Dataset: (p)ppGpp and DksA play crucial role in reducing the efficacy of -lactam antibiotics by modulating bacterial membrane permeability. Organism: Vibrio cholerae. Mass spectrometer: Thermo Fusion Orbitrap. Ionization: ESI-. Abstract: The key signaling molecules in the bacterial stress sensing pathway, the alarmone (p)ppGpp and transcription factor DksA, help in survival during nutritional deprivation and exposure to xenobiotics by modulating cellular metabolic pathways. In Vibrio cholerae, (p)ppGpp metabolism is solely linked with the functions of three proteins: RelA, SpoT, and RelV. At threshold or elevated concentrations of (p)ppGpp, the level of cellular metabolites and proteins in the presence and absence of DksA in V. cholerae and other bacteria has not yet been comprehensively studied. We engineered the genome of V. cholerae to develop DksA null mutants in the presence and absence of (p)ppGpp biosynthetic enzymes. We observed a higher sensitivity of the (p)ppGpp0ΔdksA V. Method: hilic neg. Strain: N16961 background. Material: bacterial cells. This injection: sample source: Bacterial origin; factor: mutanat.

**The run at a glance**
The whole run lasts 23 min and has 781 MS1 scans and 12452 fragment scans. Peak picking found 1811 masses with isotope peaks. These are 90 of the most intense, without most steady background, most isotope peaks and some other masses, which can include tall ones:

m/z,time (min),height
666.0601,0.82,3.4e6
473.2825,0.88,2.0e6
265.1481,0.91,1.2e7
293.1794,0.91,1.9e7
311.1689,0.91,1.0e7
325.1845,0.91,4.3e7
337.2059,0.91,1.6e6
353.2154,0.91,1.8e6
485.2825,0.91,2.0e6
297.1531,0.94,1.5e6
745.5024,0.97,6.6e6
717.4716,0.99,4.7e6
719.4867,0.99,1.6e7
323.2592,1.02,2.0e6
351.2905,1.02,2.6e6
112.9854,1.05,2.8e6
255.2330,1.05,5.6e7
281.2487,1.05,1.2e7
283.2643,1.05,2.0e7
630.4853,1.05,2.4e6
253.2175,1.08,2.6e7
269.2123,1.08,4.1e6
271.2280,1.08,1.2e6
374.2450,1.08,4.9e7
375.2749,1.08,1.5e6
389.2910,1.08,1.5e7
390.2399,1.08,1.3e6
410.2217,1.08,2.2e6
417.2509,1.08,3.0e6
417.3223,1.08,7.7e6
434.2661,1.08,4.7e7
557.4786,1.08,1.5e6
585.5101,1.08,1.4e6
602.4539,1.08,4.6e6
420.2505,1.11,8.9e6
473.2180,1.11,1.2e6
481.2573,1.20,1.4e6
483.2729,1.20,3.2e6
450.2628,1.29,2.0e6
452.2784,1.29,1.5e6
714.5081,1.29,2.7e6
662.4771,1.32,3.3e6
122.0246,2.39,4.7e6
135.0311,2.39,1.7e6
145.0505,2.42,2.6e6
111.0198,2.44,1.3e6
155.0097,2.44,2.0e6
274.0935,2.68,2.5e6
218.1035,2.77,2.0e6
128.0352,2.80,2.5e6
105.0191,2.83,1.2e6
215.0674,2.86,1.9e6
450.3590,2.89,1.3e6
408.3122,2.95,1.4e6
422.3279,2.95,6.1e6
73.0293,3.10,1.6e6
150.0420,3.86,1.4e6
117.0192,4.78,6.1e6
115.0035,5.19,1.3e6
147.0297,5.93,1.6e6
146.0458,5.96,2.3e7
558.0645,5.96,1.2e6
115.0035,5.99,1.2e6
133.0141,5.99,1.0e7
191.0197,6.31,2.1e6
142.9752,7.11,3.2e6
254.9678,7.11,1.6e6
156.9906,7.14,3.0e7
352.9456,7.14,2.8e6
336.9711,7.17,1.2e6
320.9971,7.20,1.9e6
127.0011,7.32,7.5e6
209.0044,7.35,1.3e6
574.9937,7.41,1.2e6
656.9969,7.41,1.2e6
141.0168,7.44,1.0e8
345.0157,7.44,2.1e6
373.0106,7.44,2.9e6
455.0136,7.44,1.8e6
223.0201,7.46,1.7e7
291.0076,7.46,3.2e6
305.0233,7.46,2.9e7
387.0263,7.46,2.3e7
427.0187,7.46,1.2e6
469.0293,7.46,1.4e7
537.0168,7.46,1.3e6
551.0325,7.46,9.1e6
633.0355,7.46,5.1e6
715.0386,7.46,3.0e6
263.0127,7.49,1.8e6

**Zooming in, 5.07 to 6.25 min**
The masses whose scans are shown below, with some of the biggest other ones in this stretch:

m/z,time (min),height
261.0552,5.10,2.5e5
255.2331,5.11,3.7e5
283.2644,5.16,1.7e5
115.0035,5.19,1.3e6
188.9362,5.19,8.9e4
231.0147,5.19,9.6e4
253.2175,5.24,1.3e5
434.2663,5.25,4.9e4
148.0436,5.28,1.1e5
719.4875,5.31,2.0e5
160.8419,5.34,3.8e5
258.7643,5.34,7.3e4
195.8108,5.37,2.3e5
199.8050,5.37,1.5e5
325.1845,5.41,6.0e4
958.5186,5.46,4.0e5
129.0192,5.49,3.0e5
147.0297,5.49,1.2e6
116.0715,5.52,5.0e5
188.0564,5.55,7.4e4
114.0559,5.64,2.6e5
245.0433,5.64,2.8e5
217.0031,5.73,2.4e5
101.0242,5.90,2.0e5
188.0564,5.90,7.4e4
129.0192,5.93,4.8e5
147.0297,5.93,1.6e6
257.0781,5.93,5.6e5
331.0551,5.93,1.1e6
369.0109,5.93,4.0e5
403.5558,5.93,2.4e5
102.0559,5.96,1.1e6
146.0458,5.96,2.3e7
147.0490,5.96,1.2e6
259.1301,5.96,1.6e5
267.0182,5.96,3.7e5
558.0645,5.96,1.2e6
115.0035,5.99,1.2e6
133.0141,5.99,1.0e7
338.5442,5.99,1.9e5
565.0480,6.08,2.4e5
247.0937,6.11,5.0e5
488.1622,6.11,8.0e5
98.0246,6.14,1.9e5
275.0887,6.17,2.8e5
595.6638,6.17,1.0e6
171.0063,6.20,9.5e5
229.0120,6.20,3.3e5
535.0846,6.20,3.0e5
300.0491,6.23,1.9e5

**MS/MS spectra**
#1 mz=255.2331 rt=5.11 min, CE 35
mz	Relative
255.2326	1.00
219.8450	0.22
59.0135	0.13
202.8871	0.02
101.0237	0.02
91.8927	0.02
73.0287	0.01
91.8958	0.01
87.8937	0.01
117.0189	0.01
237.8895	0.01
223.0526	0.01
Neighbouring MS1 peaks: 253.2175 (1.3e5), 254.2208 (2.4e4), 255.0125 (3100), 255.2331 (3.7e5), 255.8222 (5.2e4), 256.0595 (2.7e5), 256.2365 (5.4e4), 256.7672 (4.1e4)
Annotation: Ion C16H31O2-, likely [M-H]- of C16H32O2; structure open.

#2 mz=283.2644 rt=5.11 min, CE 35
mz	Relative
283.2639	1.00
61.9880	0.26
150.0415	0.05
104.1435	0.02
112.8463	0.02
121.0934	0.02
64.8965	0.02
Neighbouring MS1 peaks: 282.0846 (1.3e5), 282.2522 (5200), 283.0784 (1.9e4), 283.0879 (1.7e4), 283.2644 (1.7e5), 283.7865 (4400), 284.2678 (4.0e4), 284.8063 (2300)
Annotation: Ion formula probably C18H35O2-.

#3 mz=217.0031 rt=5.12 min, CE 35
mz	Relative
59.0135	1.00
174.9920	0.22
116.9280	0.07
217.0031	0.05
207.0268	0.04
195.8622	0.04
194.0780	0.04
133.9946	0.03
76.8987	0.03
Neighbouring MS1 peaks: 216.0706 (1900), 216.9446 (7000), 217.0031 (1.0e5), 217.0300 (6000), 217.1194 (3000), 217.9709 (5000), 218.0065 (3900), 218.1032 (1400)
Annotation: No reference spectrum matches. Candidate ion formulas, none certain: C4H11O6P2- 0.37. Losses from the precursor: C2H2O to 174.9920.

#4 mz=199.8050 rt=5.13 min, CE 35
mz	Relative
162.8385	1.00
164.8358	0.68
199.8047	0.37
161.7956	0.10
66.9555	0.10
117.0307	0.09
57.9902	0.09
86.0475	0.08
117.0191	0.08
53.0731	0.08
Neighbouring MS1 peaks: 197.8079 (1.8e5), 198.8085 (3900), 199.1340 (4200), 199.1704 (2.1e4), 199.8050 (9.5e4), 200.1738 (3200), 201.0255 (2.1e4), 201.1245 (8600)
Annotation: Reads as inorganic or metal-containing ion. This scan alone may not settle the call. (p = 0.78)

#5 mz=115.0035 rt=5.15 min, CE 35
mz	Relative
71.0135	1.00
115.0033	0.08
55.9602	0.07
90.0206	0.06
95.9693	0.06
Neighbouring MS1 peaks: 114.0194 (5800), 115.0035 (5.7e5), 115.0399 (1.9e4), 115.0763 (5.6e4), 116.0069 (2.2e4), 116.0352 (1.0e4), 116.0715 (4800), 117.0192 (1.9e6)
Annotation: Ion C4H3O4-, likely [M-H]- of C4H4O4; structure open. (p = 0.73).
Chance of each structure for C4H4O4 [M-H]-: 26% Fumaric acid, O=C(O)C=CC(=O)O | 74% not listed
Peaks: 71.0135: C3H3O2- loss of CO2 | 115.0033: C4H3O4- (precursor)

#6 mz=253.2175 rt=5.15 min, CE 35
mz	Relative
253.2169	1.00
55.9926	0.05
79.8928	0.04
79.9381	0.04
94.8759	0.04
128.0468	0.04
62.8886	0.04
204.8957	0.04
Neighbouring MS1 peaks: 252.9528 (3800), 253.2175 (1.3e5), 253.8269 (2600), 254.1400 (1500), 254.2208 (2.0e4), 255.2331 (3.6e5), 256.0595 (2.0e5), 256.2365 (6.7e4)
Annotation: Ion formula probably C16H29O2-.

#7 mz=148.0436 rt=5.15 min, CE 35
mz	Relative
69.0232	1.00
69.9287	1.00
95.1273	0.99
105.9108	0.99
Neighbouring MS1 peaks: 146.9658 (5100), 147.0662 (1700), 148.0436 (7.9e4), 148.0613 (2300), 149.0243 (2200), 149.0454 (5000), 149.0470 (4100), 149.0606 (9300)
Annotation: Ion formula probably C5H10NO2S-. This scan alone may not settle the call. Some main peaks are unassigned, so the spectrum may be mixed.

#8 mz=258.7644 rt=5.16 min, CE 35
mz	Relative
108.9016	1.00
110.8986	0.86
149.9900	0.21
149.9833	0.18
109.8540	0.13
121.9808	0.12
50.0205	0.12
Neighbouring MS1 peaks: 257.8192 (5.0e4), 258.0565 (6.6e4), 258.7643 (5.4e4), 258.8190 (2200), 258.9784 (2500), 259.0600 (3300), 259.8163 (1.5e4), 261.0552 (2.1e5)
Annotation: Reads as inorganic or metal-containing ion. (p = 0.80) The spectrum may be mixed.

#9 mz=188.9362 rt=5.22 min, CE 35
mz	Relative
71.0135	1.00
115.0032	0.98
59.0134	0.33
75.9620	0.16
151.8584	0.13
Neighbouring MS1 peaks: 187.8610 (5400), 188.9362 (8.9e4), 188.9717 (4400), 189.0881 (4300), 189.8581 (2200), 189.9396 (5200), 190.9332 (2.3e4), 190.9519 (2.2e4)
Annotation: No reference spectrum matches. No confident formula.

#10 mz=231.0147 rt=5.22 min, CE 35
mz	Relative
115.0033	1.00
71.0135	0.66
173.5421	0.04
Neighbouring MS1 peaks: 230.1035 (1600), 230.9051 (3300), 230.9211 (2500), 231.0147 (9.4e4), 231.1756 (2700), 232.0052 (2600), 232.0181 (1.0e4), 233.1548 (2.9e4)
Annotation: Elutes with scan 5, and together they fit one molecule, C4H4O4, as [M-H]- there and [2M-H]- here. That would make the ion C8H7O8-.
Peaks: 71.0135: C3H3O2- | 115.0033: C4H3O4-

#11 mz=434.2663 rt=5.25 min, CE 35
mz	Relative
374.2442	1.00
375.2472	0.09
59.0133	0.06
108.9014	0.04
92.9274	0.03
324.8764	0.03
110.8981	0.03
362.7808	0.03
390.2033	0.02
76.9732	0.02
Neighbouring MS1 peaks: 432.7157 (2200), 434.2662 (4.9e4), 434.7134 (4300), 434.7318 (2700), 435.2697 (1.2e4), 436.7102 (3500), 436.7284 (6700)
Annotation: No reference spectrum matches. Candidate ion formulas, none certain: C23H36N3O5- 0.51. The first would be C23H37N3O5 as [M-H]-. Under C23H36N3O5-: fragment formulas: 374.2442 C21H32N3O3-, 59.0133 C2H3O2-. Losses from the precursor: C2H4O2 to 374.2442.

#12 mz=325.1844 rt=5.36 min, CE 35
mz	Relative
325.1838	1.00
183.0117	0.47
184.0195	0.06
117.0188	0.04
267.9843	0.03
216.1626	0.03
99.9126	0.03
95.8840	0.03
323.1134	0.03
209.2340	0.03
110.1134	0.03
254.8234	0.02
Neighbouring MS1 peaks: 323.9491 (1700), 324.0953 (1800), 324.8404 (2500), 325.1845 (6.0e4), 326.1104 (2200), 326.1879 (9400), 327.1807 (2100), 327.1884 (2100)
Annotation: [M-H]- of C18H30O3S; a weak lead is Dodecylbenzenesulfonic acid, CCCCCCCCCCCCc1ccc(S(=O)(=O)O)cc1 or something close to it. (p = 0.56).
Peaks: 183.0117: C8H7O3S- | 184.0195: C8H8O3S-• | 325.1838: C18H29O3S- (precursor)

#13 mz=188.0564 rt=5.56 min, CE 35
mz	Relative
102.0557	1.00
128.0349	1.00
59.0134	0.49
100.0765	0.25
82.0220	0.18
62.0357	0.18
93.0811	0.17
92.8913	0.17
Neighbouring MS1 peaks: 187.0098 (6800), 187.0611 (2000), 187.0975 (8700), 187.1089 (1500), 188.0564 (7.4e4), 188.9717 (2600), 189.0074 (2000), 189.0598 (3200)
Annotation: Ion formula C7H10NO5-; adduct and structure open. (p = 1.00).
Peaks: 59.0134: C2H3O2- | 100.0765: C5H10NO- loss of C2O4 | 102.0557: C4H8NO2- loss of C3H2O3 | 128.0349: C5H6NO3- loss of C2H4O2

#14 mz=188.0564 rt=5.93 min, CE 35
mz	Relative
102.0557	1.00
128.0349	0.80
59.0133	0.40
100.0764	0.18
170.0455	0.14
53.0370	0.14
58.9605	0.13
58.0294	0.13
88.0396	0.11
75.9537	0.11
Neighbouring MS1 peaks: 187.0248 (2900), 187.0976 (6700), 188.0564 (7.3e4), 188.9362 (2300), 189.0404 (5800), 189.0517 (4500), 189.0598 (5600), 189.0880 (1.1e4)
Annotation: [M-H]- of C7H11NO5. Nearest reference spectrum N-acetyl-dl-glutamic acid, CC(=O)NC(CCC(=O)O)C(=O)O; the fit is partial, so an isomer is as likely.
Peaks: 58.0294: C2H4NO- | 59.0133: C2H3O2- | 100.0764: C5H10NO- loss of C2O4 | 102.0557: C4H8NO2- loss of C3H2O3 | 128.0349: C5H6NO3- loss of C2H4O2 | 170.0455: C7H8NO4- loss of H2O

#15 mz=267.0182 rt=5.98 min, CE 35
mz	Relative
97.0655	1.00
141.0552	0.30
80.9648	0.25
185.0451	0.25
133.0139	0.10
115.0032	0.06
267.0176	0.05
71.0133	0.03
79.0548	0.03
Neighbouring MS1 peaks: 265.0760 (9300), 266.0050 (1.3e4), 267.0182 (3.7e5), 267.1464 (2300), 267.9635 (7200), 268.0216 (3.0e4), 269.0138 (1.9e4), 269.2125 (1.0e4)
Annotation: Level 4: C8H12O8S | [M-H]-.
Peaks: 80.9648: HO3S- | 97.0655: C6H9O- | 115.0032: C4H3O4- | 133.0139: C4H5O5- | 141.0552: C7H9O3- | 185.0451: C8H9O5- loss of H2O3S | 267.0176: C8H11O8S- (precursor)

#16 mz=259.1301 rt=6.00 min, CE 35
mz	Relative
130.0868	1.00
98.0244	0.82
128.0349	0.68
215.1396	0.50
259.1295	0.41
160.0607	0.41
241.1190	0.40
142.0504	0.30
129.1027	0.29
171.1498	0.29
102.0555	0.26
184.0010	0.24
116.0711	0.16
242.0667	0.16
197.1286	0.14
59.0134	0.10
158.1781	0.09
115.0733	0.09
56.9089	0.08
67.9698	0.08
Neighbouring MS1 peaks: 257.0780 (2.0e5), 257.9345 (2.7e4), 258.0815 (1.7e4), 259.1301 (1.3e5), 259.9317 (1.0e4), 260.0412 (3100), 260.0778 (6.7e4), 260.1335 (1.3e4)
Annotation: [M-H]- of C11H20N2O5; a weak lead is Leu-Glu, CC(C)CC(N)C(=O)NC(CCC(=O)O)C(=O)O or something close to it. (p = 0.65). Likely class: Carboxylic acids and derivatives.
Chance of each structure for C11H20N2O5 [M-H]-: 10% Leu-Glu, CC(C)CC(N)C(=O)NC(CCC(=O)O)C(=O)O | 7% Isoleucylglutamate, CCC(C)C(N)C(=O)NC(CCC(=O)O)C(=O)O | 83% not listed
Peaks: 59.0134: C2H3O2- | 98.0244: C4H4NO2- | 102.0555: C4H8NO2- | 116.0711: C5H10NO2- | 128.0349: C5H6NO3- | 129.1027: C6H13N2O- | 130.0868: C6H12NO2- | 142.0504: C6H8NO3- | 160.0607: C6H10NO4- loss of C5H9NO | 171.1498: C9H19N2O- loss of C2O4 | 197.1286: C10H17N2O2- loss of CH2O3 | 215.1396: C10H19N2O3- loss of CO2 | 241.1190: C11H17N2O4- loss of H2O | 259.1295: C11H19N2O5- (precursor)

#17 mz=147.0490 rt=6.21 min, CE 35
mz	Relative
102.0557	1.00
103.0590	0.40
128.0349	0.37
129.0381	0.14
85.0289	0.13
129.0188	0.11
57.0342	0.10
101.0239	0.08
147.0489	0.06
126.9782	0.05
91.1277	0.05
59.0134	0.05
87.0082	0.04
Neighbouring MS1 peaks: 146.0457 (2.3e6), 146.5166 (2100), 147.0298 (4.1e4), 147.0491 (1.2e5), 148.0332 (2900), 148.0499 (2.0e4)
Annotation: Ion C5H8NO4-, likely [M-H]- of C5H9NO4; structure open. The selected precursor is its M+1 isotope peak. (p = 0.91)

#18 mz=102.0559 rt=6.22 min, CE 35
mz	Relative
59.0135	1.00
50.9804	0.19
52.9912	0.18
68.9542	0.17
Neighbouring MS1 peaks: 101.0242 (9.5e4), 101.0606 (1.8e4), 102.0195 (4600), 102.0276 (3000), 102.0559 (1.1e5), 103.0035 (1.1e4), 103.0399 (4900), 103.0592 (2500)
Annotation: Ion C4H8NO2-, likely [M-H]- of C4H9NO2; structure open. This scan alone may not settle the call. (p = 0.79).
Chance of each structure for C4H9NO2 [M-H]-: 22% Isobutyl nitrite, CC(C)CON=O | 78% not listed
Peaks: 59.0135: C2H3O2- loss of C2H5N

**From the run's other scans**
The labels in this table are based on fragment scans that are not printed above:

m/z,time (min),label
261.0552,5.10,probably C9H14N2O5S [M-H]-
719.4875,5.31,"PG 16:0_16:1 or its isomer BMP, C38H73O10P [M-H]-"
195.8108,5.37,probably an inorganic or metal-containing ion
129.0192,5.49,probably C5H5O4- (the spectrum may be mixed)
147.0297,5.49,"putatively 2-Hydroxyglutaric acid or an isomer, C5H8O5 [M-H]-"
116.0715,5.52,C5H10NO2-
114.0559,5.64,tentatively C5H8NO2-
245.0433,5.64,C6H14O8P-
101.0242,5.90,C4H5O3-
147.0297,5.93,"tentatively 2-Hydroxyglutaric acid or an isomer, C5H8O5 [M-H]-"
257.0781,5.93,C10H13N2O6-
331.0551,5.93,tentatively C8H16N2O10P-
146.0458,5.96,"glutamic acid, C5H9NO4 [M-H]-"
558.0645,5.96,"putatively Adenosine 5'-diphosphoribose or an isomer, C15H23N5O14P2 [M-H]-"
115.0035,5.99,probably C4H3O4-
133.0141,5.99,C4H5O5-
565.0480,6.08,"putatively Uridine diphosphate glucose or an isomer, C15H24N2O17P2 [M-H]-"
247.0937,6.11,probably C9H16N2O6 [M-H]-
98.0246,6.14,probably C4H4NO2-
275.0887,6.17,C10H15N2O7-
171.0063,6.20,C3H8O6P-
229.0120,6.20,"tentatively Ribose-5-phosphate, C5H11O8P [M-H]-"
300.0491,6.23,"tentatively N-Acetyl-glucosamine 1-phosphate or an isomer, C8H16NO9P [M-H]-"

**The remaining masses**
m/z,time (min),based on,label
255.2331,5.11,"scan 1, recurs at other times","probably C16H32O2 [M-H]- (perhaps background, or a peak's tail)"
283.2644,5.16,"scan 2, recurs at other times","tentatively C18H35O2- (perhaps background, or a peak's tail)"
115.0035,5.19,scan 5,probably C4H4O4 [M-H]-
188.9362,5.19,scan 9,unknown
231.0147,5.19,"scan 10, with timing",probably [2M-H]- of the molecule that gives 115.0035 (C4H4O4)
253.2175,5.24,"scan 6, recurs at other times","tentatively C16H29O2- (perhaps background, or a peak's tail)"
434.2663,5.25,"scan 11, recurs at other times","unknown (perhaps background, or a peak's tail)"
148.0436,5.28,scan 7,tentatively C5H10NO2S- (the spectrum may be mixed)
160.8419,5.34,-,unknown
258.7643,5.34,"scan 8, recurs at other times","probably an inorganic or metal-containing ion (perhaps background, or a peak's tail)"
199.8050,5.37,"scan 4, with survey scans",probably an isotope peak of 197.8079
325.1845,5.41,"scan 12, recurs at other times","tentatively Dodecylbenzenesulfonic acid or an isomer, C18H30O3S [M-H]-, usually a lab contaminant (perhaps background, or a peak's tail)"
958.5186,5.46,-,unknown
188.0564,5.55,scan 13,C7H10NO5-
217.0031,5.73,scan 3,unknown
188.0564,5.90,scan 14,"tentatively N-acetyl-dl-glutamic acid or an isomer, C7H11NO5 [M-H]-"
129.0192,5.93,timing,probably [M-H-H2O]- of the molecule that gives 147.0297 (tentatively 2-Hydroxyglutaric acid or an isomer)
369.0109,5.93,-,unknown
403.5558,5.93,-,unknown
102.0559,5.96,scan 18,probably C4H9NO2 [M-H]-
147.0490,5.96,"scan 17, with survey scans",probably an isotope peak of 146.0458
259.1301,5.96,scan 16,"tentatively Leu-Glu or an isomer, C11H20N2O5 [M-H]-"
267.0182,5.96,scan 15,probably C8H12O8S [M-H]-
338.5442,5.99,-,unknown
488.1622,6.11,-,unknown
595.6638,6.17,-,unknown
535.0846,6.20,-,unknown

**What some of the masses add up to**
- At 5.19 min, 2 masses probably come from one molecule, C4H4O4: 115.0035 [M-H]- and 231.0147 [2M-H]-.
- At 5.93 min, 2 masses probably come from one molecule, tentatively 2-Hydroxyglutaric acid or an isomer (C5H8O5): 147.0297 [M-H]- and 129.0192 [M-H-H2O]-.